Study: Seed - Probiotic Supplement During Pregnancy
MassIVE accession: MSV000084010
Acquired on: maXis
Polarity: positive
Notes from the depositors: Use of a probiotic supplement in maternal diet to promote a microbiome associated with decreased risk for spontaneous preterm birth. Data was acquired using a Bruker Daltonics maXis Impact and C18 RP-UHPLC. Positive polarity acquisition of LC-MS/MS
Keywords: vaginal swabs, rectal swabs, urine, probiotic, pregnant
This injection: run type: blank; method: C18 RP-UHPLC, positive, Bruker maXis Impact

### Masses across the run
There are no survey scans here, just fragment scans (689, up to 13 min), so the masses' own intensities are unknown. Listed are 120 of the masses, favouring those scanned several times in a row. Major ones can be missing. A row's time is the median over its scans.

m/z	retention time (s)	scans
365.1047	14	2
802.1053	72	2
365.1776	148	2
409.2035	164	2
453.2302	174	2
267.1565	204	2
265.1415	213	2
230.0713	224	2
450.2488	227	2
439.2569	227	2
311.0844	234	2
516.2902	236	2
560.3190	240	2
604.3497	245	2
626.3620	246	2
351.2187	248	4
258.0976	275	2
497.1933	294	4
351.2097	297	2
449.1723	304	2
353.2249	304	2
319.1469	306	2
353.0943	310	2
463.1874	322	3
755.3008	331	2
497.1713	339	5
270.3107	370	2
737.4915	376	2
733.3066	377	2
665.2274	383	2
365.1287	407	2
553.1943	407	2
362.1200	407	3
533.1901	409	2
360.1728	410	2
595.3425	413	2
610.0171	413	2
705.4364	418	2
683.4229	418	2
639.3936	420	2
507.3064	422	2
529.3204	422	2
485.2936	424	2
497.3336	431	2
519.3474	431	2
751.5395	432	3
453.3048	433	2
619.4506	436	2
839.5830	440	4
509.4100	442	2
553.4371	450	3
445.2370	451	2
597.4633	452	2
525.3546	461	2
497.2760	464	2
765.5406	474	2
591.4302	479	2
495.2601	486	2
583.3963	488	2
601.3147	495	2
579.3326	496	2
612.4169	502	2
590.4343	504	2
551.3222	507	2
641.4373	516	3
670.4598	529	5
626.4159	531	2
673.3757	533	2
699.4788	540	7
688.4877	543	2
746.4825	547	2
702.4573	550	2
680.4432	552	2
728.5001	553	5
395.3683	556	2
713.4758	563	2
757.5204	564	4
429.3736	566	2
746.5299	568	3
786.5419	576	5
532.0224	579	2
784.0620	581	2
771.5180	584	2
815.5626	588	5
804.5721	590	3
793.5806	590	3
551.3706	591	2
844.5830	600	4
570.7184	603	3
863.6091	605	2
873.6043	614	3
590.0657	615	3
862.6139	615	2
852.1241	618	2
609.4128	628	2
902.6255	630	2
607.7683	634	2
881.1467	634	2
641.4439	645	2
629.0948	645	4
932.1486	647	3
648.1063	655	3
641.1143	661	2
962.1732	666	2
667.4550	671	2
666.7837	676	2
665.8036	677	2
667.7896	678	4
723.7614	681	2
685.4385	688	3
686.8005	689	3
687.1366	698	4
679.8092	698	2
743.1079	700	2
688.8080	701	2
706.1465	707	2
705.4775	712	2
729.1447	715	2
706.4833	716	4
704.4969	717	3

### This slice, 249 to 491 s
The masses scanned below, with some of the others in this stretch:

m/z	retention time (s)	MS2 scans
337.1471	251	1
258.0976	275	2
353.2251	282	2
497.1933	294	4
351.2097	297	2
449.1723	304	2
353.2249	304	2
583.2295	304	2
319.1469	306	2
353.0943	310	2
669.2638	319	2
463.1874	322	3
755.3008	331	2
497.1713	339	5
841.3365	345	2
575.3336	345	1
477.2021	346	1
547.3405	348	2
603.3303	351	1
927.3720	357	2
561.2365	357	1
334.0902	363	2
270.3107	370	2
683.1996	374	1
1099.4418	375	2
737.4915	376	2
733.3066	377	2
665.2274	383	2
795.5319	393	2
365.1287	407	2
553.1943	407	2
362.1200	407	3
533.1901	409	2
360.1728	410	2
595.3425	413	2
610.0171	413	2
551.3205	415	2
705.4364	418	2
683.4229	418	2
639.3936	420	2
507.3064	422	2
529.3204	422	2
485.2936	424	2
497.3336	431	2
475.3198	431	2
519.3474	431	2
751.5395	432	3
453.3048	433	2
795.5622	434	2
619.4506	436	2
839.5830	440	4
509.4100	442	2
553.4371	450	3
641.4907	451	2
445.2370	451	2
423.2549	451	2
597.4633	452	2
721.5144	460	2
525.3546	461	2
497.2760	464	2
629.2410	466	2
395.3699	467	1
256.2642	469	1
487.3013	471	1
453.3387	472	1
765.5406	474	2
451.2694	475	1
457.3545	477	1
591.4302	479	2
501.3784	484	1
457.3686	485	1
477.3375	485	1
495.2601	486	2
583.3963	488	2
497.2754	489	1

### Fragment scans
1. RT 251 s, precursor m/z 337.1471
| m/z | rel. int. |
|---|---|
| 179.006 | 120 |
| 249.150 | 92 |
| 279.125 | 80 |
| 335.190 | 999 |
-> Ion formula probably C16H26NaO4S+. This ion alone may not settle the call.

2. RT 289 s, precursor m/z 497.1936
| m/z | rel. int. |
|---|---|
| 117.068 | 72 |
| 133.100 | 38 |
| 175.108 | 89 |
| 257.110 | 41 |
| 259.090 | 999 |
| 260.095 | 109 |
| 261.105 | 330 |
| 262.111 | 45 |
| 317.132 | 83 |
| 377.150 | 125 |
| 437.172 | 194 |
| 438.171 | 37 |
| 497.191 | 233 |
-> Losses from the precursor: C2H4O2 to 437.172. Candidate ion formulas, none certain: C26H29N2O8+ 0.09.

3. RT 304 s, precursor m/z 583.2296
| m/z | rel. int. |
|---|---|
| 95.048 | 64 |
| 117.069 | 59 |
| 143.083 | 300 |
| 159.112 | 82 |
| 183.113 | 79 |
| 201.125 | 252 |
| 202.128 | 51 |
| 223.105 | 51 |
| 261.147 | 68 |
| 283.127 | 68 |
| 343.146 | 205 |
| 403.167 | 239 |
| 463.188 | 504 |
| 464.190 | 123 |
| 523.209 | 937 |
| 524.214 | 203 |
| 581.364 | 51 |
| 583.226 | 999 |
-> Losses from the precursor: C2H4O2 to 523.209, C6H12O6 to 403.167. Candidate ion formulas, none certain: C30H35N2O10+ 0.08.

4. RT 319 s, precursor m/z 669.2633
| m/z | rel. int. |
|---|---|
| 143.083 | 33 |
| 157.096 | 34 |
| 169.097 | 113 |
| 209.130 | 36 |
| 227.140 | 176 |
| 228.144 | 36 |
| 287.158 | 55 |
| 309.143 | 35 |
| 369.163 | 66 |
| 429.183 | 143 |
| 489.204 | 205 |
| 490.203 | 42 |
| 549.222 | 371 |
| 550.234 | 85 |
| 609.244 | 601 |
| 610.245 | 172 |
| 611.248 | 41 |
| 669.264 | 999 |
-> Losses from the precursor: C2H4O2 to 609.244, C6H12O6 to 489.204.

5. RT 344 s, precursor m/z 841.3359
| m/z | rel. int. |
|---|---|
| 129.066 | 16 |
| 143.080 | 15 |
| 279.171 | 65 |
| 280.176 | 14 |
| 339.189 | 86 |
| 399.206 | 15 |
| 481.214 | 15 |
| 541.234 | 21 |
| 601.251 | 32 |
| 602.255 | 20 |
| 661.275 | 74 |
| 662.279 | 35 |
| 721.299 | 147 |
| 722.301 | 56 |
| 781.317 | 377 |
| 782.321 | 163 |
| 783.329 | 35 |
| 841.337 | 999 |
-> Losses from the precursor: C2H4O2 to 781.317, C6H12O6 to 661.275.

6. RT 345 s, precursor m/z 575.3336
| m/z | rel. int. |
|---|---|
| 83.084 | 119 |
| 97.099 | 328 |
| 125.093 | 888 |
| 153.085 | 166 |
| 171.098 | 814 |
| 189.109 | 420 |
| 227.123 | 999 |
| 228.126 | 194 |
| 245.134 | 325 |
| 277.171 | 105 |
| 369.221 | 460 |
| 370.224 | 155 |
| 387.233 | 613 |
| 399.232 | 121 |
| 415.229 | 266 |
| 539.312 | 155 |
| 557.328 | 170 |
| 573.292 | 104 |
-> Losses from the precursor: 2 H2O to 539.312. Small ions: 83.084 C6H11+.

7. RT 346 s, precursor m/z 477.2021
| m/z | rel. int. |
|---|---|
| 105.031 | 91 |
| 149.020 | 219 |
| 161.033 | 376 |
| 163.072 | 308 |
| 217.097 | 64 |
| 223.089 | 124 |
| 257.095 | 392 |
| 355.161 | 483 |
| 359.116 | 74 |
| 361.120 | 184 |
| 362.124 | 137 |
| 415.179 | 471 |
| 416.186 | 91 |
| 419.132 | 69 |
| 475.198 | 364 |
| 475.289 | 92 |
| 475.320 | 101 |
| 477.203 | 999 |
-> Candidate ion formulas, none certain: C27H29N2O6+ 0.09.

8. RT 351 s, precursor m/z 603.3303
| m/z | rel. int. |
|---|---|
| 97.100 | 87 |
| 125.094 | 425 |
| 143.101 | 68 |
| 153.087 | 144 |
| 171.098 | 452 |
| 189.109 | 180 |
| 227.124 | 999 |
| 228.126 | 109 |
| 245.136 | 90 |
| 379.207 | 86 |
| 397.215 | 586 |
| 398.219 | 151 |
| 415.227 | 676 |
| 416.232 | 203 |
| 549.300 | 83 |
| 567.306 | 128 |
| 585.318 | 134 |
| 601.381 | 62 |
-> Losses from the precursor: H2O to 585.318, 2 H2O to 567.306. Small ions: 97.100 C7H13+.

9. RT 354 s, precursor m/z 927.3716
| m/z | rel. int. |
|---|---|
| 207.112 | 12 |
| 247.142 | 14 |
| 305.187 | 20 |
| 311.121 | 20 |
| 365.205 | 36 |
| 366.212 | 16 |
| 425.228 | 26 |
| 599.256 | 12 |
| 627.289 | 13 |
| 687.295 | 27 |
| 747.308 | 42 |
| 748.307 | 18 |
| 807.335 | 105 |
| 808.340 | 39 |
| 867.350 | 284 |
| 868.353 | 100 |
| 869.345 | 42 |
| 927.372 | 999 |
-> Losses from the precursor: C2H4O2 to 867.350, C6H12O6 to 747.308.

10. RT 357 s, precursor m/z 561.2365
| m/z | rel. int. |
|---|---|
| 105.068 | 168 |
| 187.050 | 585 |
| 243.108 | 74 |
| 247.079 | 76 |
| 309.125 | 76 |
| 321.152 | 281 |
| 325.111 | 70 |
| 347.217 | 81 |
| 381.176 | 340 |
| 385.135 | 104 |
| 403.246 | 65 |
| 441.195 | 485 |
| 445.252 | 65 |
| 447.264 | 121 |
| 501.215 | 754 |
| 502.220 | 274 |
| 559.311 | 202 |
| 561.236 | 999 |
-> Losses from the precursor: C2H4O2 to 501.215, C6H12O6 to 381.176.

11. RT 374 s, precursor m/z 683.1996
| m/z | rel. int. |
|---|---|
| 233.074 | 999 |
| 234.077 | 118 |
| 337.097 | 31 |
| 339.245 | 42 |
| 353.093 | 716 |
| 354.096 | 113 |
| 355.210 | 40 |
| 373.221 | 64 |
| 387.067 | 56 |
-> Candidate ion formulas, none certain: C38H32N2NaO9+ 0.14.

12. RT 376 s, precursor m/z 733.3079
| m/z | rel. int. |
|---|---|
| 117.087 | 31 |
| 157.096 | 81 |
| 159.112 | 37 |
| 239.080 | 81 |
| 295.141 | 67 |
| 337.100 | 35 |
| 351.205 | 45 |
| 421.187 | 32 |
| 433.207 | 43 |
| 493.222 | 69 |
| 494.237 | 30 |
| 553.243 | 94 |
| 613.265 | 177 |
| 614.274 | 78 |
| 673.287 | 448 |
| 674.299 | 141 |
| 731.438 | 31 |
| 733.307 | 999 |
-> Losses from the precursor: C2H4O2 to 673.287, C6H12O6 to 553.243.

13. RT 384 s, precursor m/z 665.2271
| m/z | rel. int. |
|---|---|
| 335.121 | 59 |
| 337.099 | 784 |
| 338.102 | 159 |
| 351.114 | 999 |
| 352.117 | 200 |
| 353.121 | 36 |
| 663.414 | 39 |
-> Candidate ion formulas, none certain: C28H41O18+ 0.29; C35H37O13+ 0.16.

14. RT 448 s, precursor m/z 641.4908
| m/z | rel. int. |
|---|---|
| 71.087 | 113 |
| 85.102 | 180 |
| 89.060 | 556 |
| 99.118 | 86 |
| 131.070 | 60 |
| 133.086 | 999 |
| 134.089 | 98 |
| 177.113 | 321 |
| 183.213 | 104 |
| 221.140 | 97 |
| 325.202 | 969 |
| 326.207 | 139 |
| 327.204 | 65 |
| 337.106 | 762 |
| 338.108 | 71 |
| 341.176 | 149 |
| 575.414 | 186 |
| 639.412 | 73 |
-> Ion C33H69O11+, likely [M+H]+ of C33H68O11; structure open. Class: Organooxygen compounds. A better scan would help confirm this.
Assigned peaks:
  71.087 C5H11+
  85.102 C6H13+
  89.060 C4H9O2+
  99.118 C7H15+
  131.070 C6H11O3+
  133.086 C6H13O3+
  177.113 C8H17O4+
  221.140 C10H21O5+
  325.202 C18H29O5+
  575.414 C31H59O9+
Chance of each structure for C33H68O11 [M+H]+:
  C13-Alcohol-10-ethoxylate, CCCCCCCCCCCCCOCCOCCOCCOCCOCCOCCOCCOCCOCCOCCO (27%)
  other (73%)

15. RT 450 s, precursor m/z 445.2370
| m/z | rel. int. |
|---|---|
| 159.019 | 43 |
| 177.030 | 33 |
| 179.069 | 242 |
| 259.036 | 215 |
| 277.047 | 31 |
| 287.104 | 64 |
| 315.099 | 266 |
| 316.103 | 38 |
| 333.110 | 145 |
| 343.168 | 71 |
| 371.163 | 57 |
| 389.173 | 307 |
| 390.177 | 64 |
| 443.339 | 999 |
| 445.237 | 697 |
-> Ion formula probably C20H39NaO7P+. A better scan would help confirm this.
Assigned peaks:
  259.036 C8H13NaO6P+
  287.104 C11H21NaO5P+
  315.099 C12H21NaO6P+
  333.110 C12H23NaO7P+
  371.163 C16H29NaO6P+ (loss of C4H10O)
  389.173 C16H31NaO7P+ (loss of C4H8)
  445.237 precursor

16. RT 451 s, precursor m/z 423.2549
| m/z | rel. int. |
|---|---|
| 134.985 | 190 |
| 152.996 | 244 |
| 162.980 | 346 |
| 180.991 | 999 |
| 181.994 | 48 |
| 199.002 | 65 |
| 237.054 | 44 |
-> Tentatively dibutyl 2-dibutoxyphosphorylbutanedioate, CCCCOC(=O)CC(C(=O)OCCCC)P(=O)(OCCCC)OCCCC (C20H39O7P, [M+H]+). A better scan would help confirm this.
Assigned peaks:
  134.985 C3H4O4P+
  152.996 C3H6O5P+
  162.980 C4H4O5P+
  180.991 C4H6O6P+
  237.054 C8H14O6P+
Chance of each structure for C20H39O7P [M+H]+:
  dibutyl 2-dibutoxyphosphorylbutanedioate, CCCCOC(=O)CC(C(=O)OCCCC)P(=O)(OCCCC)OCCCC (56%)
  other (44%)

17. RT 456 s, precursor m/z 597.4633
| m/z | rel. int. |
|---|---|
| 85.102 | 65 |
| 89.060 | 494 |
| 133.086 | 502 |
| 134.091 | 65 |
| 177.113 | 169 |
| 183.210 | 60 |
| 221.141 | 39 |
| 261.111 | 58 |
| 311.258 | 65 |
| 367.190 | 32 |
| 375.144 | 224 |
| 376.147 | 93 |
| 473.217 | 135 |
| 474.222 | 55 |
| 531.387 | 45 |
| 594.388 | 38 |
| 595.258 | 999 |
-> Ion formula probably C31H65O10+. A better scan would help confirm this.

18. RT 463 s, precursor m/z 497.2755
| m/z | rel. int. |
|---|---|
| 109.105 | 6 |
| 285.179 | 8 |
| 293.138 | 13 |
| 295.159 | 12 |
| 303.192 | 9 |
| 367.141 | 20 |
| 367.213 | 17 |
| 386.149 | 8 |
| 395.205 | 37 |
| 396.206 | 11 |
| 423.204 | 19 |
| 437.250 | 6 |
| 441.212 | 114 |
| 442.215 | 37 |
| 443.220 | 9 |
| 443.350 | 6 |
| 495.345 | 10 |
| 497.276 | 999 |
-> Ion formula probably C28H42NaO4S+. A better scan would help confirm this.
Assigned peaks:
  303.192 C17H28NaO3+
  367.213 C24H31OS+
  437.250 C26H38NaO2S+ (loss of C2H4O2)
  441.212 C24H34NaO4S+ (loss of C4H8)
  497.276 precursor
Chance of each structure for C28H42O4S [M+Na]+:
  Lunacalcipol, C=C1C(=CC=C2CCCC3(C)C(C(C)CC=CS(=O)(=O)C(C)(C)C)=CCC23)CC(O)CC1O (37%)
  other (63%)

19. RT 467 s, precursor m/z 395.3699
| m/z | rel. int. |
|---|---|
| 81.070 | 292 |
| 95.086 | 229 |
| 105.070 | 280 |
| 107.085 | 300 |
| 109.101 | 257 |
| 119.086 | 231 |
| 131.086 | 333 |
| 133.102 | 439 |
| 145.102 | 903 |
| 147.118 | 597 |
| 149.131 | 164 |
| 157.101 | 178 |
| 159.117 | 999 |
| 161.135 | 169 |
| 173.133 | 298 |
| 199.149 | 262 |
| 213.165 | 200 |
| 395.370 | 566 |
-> Ion C29H47+, likely [M+H-2H2O]+ of C29H50O2; structure open. Class: Steroids and steroid derivatives.
Assigned peaks:
  81.070 C6H9+
  95.086 C7H11+
  105.070 C8H9+
  107.085 C8H11+
  109.101 C8H13+
  119.086 C9H11+
  131.086 C10H11+
  133.102 C10H13+
  145.102 C11H13+
  147.118 C11H15+
  149.131 C11H17+
  157.101 C12H13+
  159.117 C12H15+
  161.135 C12H17+
  173.133 C13H17+
  199.149 C15H19+
  213.165 C16H21+
  395.370 precursor

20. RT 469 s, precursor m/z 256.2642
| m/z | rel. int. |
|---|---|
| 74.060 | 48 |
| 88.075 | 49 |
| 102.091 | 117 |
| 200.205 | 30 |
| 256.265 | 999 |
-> Ion C16H34NO+, likely [M+H]+ of C16H33NO; structure open.
Assigned peaks:
  74.060 C3H8NO+
  88.075 C4H10NO+
  102.091 C5H12NO+
  256.265 precursor

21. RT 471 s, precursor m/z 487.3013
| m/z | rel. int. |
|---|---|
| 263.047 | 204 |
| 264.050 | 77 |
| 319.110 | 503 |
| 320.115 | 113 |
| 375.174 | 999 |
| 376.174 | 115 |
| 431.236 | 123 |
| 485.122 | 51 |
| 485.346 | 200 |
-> Tentatively CC(C)(C)c1cc2c(c(C(C)(C)C)c1)OP(=O)(O)Oc1c(cc(C(C)(C)C)cc1C(C)(C)C)C2 (C29H43O4P, [M+H]+). Class: Organic phosphoric acids and derivatives.
Assigned peaks:
  319.110 C17H20O4P+
  375.174 C21H28O4P+
  431.236 C25H36O4P+ (loss of C4H8)
Chance of each structure for C29H43O4P [M+H]+:
  CC(C)(C)c1cc2c(c(C(C)(C)C)c1)OP(=O)(O)Oc1c(cc(C(C)(C)C)cc1C(C)(C)C)C2 (57%)
  other (43%)

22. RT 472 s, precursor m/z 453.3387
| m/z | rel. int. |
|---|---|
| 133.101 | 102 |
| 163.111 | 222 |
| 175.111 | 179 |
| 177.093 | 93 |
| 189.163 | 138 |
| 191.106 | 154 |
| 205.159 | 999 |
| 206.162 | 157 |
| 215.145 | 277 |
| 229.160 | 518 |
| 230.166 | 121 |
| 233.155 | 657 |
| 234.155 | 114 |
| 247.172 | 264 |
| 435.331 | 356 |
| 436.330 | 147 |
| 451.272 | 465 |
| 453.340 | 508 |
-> Ion formula C30H45O3+; adduct and structure open. A better scan would help confirm this.
Assigned peaks:
  133.101 C10H13+
  163.111 C11H15O+
  175.111 C12H15O+
  177.093 C11H13O2+
  189.163 C14H21+
  191.106 C12H15O2+
  205.159 C14H21O+
  215.145 C15H19O+
  229.160 C16H21O+
  233.155 C15H21O2+
  247.172 C16H23O2+
  435.331 C30H43O2+ (loss of H2O)
  453.340 precursor

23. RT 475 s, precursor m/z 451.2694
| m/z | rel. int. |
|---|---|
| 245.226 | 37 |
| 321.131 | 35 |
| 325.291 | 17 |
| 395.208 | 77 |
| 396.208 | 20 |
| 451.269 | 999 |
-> Losses from the precursor: C4H8 to 395.208. Candidate ion formulas, none certain: C25H39O7+ 0.60. Top candidate: [M+H]+ of C25H38O7. If C25H39O7+: assigned product ions: 395.208 C21H31O7+, 321.131 C17H21O6+, 245.226 C18H29+.

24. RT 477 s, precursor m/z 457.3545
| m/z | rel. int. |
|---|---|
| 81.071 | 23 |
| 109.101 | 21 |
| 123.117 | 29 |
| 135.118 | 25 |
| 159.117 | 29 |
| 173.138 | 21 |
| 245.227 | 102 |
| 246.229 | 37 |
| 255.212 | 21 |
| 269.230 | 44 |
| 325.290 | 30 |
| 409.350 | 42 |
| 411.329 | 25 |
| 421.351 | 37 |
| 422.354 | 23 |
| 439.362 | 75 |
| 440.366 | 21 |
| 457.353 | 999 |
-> Losses from the precursor: CH4S to 409.350. Small ions: 135.118 C10H15+, 81.071 C6H9+.

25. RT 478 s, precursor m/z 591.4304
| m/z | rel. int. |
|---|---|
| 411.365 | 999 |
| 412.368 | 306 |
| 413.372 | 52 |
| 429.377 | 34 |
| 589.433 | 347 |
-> Ion formula probably C35H59O7+. A better scan would help confirm this.
Assigned peaks:
  411.365 C29H47O+
Chance of each structure for C35H58O7 [M+H]+:
  CCC(CCC(C)C1CCC2C3C(=O)C=C4CC(OC5OC(CO)C(O)C(O)C5O)CCC4(C)C3CCC12C)C(C)C (28%)
  other (72%)

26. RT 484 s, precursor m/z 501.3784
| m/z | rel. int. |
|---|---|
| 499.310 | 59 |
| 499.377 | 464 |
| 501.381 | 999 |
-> Ion formula C28H53O7+; adduct and structure open. This ion alone may not settle the call.

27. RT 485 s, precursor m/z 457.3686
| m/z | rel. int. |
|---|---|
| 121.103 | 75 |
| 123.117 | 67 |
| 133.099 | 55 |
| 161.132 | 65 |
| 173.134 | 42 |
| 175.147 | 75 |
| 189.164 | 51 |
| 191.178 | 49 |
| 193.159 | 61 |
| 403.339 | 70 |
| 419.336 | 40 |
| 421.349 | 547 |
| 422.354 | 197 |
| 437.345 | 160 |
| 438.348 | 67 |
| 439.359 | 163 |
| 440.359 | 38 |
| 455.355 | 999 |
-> Ion formula probably C30H49O3+. A better scan would help confirm this.

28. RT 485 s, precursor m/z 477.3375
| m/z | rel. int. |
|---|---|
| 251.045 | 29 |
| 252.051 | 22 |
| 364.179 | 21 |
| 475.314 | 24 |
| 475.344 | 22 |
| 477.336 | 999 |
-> Ion formula C30H46NaO3+; adduct and structure open. This ion alone may not settle the call.

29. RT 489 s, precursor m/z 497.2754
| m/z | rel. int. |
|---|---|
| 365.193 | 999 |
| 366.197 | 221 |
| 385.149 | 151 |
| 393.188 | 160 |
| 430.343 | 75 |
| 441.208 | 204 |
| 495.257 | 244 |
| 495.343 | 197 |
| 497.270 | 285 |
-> Ion formula probably C28H43NaO4P+. This ion alone may not settle the call. Some main peaks are unassigned, so the spectrum may be mixed.

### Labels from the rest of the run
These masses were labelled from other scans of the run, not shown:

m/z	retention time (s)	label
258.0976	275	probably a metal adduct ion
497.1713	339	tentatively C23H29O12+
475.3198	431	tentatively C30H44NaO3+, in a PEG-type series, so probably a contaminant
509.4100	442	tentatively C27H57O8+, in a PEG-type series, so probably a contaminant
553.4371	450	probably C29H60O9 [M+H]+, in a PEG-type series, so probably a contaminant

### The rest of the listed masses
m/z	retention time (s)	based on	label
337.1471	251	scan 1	tentatively C16H26NaO4S+
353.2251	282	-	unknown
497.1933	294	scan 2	unknown
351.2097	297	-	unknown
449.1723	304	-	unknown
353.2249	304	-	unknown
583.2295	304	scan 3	unknown
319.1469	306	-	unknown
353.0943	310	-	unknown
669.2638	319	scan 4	unknown
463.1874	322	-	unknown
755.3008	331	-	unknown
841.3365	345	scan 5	unknown
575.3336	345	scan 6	unknown
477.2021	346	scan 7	unknown
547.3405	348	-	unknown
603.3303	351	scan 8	unknown
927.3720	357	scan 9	unknown
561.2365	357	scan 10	unknown
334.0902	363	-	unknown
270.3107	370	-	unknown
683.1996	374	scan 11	unknown
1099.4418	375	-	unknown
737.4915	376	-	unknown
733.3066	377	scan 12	unknown
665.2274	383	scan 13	unknown
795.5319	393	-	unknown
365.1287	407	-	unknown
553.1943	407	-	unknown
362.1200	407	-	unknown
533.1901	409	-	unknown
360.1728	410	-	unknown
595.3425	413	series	probably a PEG-type polymer or detergent, one of a series 44.026 Da apart in neutral mass
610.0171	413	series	probably a PEG-type polymer or detergent, one of a series 44.026 Da apart in neutral mass
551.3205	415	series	probably a PEG-type polymer or detergent, one of a series 44.026 Da apart in neutral mass
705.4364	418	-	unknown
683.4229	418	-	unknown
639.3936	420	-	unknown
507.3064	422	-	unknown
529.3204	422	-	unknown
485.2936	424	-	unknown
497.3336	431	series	probably a PEG-type polymer or detergent, one of a series 44.026 Da apart in neutral mass
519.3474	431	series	probably a PEG-type polymer or detergent, one of a series 44.026 Da apart in neutral mass
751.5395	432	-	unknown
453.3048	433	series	probably a PEG-type polymer or detergent, one of a series 44.026 Da apart in neutral mass
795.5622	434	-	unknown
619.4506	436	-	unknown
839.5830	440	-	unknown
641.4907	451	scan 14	probably C33H68O11 [M+H]+, in a PEG-type series, so probably a contaminant
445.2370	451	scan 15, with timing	probably [M+Na]+ of the molecule that gives 423.2549 (tentatively dibutyl 2-dibutoxyphosphorylbutanedioate), usually a lab contaminant
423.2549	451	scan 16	tentatively dibutyl 2-dibutoxyphosphorylbutanedioate, C20H39O7P [M+H]+, usually a lab contaminant
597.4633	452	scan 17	tentatively C31H65O10+, in a PEG-type series, so probably a contaminant
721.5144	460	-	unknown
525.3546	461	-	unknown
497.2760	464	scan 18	tentatively C28H42NaO4S+
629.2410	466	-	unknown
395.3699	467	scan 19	probably C29H50O2 [M+H-2H2O]+
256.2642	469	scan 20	probably C16H33NO [M+H]+
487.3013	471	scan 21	tentatively CC(C)(C)c1cc2c(c(C(C)(C)C)c1)OP(=O)(O)Oc1c(cc(C(C)(C)C)cc1C(C)(C)C)C2, C29H43O4P [M+H]+, usually a lab contaminant
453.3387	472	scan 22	probably C30H45O3+
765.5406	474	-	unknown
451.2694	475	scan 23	unknown
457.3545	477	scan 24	unknown
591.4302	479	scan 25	tentatively C35H59O7+
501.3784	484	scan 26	probably C28H53O7+
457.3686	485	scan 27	tentatively C30H49O3+
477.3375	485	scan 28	probably C30H46NaO3+
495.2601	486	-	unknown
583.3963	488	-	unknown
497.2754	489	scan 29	tentatively C28H43NaO4P+ (the spectrum may be mixed)

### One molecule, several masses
- At 451 s, 2 masses probably come from one molecule, tentatively dibutyl 2-dibutoxyphosphorylbutanedioate (C20H39O7P), usually a lab contaminant: 423.2549 [M+H]+ and 445.2370 [M+Na]+.